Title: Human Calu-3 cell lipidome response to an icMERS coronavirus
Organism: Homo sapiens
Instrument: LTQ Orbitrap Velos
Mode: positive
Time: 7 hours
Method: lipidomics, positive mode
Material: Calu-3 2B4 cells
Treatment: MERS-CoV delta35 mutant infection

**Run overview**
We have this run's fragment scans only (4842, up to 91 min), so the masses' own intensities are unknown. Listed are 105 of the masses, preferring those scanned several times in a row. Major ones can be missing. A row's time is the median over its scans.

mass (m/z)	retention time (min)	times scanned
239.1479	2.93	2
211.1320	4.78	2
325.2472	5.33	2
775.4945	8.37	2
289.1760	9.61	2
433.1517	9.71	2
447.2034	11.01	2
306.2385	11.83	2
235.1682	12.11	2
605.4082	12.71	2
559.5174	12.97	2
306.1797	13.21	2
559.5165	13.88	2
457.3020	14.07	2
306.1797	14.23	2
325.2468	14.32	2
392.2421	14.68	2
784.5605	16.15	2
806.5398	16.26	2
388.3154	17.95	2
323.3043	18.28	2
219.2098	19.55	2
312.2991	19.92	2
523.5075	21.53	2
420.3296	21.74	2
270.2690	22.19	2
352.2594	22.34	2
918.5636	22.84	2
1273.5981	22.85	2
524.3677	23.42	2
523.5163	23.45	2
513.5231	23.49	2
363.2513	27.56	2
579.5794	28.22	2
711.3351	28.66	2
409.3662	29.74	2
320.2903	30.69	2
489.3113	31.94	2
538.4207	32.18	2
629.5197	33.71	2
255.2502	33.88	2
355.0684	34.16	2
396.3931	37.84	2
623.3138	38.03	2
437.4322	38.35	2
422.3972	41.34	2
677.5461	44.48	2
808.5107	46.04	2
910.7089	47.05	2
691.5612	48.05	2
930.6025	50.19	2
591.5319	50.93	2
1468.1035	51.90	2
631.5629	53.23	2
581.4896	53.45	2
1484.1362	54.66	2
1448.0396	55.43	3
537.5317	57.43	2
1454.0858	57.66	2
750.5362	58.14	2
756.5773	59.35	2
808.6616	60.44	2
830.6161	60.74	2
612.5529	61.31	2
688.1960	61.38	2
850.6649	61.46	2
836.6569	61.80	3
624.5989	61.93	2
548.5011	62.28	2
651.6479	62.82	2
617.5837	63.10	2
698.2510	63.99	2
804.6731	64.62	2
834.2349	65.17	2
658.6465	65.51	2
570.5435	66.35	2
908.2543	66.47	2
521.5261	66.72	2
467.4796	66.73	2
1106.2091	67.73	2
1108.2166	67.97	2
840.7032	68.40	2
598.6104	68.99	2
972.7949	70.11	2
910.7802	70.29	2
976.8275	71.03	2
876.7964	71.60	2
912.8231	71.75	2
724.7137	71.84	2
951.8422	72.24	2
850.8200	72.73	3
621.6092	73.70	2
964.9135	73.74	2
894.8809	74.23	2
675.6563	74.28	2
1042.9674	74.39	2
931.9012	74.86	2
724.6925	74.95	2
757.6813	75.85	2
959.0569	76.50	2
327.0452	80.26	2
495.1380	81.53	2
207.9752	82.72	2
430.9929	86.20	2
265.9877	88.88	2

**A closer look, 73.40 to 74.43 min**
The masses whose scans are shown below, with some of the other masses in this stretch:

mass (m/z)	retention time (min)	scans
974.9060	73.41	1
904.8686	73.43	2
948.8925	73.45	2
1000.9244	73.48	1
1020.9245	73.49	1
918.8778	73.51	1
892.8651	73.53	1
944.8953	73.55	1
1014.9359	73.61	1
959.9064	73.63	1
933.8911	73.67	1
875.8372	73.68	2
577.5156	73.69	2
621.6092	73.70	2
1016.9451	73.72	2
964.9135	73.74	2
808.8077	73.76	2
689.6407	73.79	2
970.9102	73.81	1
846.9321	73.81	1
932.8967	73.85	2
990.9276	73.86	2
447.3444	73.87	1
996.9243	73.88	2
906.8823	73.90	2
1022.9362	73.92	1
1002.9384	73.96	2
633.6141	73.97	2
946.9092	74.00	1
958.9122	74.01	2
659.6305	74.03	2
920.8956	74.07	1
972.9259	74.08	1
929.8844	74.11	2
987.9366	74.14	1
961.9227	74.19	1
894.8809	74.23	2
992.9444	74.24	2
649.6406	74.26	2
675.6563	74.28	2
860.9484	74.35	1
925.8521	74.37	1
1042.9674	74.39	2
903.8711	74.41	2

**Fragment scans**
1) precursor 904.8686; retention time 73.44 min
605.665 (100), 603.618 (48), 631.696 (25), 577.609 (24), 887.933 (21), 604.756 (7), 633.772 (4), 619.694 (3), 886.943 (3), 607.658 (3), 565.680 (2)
Ion formula probably C58H114NO5+. This scan alone may not settle the call.

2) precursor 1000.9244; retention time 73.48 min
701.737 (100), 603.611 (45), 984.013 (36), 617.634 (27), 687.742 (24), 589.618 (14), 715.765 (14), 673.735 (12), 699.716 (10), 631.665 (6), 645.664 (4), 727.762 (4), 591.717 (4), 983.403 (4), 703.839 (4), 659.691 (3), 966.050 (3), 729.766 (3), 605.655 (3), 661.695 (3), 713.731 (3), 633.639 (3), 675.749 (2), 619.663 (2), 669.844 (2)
Ion formula probably C64H122NO6+. This scan alone may not settle the call.

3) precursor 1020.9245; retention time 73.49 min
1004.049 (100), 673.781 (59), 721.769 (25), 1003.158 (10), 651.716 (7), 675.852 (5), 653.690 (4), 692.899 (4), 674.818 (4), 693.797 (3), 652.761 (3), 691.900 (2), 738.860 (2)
Ion formula probably C67H122NO5+. This scan alone may not settle the call.

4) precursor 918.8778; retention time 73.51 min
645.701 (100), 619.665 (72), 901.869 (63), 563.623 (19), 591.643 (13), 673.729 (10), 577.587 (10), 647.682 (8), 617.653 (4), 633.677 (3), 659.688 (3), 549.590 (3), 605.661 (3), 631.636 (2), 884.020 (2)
Ion formula probably C59H116NO5+. This scan alone may not settle the call.

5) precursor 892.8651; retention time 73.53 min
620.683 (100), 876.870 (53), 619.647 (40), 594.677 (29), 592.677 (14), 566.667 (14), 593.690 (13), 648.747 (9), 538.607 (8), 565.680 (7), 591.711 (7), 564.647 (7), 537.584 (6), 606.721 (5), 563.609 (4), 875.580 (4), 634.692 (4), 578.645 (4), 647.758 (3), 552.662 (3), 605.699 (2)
Ion formula probably C57H114NO5+.

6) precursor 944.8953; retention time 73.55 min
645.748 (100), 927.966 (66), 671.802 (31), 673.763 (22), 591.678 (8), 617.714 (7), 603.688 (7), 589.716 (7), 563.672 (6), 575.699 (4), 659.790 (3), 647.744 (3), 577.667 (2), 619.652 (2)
Ion formula probably C61H118NO5+. This scan alone may not settle the call.

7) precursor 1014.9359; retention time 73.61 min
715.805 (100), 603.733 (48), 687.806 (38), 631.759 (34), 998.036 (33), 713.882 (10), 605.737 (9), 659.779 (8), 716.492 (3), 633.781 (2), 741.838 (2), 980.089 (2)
Ion formula probably C65H124NO6+. This scan alone may not settle the call.

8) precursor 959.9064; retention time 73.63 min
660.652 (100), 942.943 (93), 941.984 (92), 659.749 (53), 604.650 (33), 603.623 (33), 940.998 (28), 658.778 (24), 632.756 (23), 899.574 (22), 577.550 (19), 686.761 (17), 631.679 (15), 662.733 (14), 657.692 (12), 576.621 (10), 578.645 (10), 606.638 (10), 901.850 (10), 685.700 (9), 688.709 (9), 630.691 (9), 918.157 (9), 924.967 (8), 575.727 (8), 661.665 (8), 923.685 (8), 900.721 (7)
Ion formula probably C61H119N2O5+. This ion alone may not settle the call.

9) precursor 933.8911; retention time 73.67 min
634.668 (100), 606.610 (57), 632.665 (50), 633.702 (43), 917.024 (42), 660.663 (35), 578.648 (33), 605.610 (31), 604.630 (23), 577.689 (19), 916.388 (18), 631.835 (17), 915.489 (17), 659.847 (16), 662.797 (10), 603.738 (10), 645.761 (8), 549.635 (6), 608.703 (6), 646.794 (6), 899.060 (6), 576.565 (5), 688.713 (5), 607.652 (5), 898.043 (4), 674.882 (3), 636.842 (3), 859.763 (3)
Ion formula probably C59H117N2O5+. This scan alone may not settle the call.

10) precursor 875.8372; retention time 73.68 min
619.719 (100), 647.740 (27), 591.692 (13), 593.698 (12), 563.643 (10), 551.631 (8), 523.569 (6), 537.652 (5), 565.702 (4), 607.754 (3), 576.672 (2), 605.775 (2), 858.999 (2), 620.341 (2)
Composition C57H111O5+; not identified further. This scan alone may not settle the call.

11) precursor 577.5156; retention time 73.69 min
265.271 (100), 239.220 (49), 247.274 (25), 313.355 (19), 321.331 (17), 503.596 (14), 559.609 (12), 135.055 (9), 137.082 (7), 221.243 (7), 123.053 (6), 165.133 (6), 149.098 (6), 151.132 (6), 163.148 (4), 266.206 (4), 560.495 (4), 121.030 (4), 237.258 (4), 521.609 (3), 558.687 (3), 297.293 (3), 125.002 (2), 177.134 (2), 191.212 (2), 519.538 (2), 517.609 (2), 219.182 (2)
Composition C37H69O4+; not identified further. This scan alone may not settle the call.

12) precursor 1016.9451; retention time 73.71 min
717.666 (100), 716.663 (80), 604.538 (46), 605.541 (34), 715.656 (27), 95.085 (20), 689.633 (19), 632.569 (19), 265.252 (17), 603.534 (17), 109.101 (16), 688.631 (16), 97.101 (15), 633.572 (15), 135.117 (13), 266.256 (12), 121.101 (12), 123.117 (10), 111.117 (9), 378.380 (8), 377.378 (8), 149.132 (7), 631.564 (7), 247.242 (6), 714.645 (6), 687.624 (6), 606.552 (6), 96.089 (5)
Ion formula probably C65H124NO6+. The selected precursor is its M+2 isotope peak.

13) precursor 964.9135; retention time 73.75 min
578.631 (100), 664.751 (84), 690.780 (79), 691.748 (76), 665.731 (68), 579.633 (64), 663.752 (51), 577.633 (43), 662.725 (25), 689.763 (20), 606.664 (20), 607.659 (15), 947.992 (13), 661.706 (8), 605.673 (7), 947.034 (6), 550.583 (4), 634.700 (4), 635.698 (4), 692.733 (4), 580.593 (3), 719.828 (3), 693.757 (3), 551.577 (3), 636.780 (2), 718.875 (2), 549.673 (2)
Ion formula probably C61H120NO6+. The selected precursor is its M+2 isotope peak.

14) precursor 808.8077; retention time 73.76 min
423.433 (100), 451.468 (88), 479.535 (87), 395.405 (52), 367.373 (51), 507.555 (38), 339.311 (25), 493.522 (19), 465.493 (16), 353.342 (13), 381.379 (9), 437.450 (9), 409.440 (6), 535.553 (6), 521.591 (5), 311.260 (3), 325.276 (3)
Ion formula probably C52H106NO4+. This scan alone may not settle the call. Much of the strong signal is not assigned to this ion.

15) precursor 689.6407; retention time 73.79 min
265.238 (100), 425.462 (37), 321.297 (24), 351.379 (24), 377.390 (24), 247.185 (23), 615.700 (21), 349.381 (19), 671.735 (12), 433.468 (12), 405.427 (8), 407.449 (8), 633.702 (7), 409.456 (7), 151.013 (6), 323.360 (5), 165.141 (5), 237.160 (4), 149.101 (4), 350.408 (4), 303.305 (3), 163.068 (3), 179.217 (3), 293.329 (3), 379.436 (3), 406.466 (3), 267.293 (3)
Ion formula probably C45H85O4+. This scan alone may not settle the call.

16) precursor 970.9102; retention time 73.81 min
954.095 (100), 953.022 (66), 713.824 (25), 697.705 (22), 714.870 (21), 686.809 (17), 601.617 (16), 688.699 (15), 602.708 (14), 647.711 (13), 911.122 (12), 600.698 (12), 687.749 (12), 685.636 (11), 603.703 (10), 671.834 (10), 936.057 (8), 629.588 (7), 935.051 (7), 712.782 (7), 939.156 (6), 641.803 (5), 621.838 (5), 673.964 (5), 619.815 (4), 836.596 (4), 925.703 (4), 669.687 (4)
Ion formula probably C63H120NO5+. This scan alone may not settle the call.

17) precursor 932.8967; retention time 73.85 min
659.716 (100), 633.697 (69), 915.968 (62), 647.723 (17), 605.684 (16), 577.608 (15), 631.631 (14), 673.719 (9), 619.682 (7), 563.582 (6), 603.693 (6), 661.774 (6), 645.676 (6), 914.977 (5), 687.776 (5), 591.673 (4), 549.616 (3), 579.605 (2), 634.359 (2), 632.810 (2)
Composition C60H118NO5+; not identified further. This scan alone may not settle the call.

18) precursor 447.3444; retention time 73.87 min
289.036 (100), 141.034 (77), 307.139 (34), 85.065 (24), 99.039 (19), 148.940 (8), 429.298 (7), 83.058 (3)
Ion formula probably C28H47O4+. This scan alone may not settle the call. Much of the strong signal is not assigned to this ion.

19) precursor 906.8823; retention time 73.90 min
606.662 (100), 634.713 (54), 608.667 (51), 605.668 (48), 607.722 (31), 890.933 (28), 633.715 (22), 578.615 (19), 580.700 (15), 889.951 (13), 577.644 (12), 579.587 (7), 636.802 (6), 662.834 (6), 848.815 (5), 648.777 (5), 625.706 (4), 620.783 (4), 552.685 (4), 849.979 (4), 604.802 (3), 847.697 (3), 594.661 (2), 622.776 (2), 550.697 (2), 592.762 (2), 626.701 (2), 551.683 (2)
Ion formula probably C58H116NO5+. This scan alone may not settle the call.

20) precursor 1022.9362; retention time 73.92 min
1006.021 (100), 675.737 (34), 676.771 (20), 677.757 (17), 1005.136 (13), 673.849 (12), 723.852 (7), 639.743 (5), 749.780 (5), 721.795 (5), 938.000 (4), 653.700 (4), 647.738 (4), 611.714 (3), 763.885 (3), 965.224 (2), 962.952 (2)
Ion formula probably C67H122NO5+. The selected precursor is its M+2 isotope peak.

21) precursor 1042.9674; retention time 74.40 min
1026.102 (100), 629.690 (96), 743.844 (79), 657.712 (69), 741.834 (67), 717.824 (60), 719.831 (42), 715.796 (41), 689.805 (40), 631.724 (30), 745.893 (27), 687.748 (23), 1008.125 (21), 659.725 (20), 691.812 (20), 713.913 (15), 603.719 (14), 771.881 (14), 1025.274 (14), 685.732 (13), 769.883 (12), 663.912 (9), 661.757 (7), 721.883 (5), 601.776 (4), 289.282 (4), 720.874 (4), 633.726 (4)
Ion formula probably C67H128NO6+.

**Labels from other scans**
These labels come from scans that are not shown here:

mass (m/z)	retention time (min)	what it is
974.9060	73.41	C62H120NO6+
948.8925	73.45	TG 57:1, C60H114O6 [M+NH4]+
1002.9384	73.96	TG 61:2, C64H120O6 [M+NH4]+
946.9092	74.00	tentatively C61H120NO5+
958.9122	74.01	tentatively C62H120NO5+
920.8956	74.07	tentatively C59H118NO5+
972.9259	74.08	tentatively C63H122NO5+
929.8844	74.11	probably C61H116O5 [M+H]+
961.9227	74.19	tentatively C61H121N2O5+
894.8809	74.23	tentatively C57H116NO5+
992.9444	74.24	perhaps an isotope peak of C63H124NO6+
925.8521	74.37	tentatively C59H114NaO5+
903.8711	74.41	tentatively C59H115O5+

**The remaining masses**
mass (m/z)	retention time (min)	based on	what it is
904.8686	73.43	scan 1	tentatively C58H114NO5+
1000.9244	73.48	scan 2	tentatively C64H122NO6+
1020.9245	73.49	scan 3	tentatively C67H122NO5+
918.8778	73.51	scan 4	tentatively C59H116NO5+
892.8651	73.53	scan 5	tentatively C57H114NO5+
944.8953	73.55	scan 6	tentatively C61H118NO5+
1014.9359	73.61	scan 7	tentatively C65H124NO6+
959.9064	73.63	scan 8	tentatively C61H119N2O5+
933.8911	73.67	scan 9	tentatively C59H117N2O5+
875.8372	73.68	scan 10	probably C57H111O5+
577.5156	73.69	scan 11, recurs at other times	probably C37H69O4+ (perhaps background, or a peak's tail)
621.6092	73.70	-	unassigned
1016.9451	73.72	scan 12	perhaps an isotope peak of C65H124NO6+
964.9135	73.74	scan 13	perhaps an isotope peak of C61H120NO6+
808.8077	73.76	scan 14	tentatively C52H106NO4+ (the spectrum may be mixed)
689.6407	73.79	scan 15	tentatively C45H85O4+
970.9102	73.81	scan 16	tentatively C63H120NO5+
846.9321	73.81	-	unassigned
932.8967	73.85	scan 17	probably C60H118NO5+
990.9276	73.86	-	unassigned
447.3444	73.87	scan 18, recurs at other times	tentatively C28H47O4+ (the spectrum may be mixed) (perhaps background, or a peak's tail)
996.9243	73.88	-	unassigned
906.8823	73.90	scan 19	tentatively C58H116NO5+
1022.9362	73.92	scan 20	perhaps an isotope peak of C67H122NO5+
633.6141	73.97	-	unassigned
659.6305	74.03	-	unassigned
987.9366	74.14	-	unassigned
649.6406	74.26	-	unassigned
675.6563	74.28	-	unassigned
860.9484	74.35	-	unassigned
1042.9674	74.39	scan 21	tentatively C67H128NO6+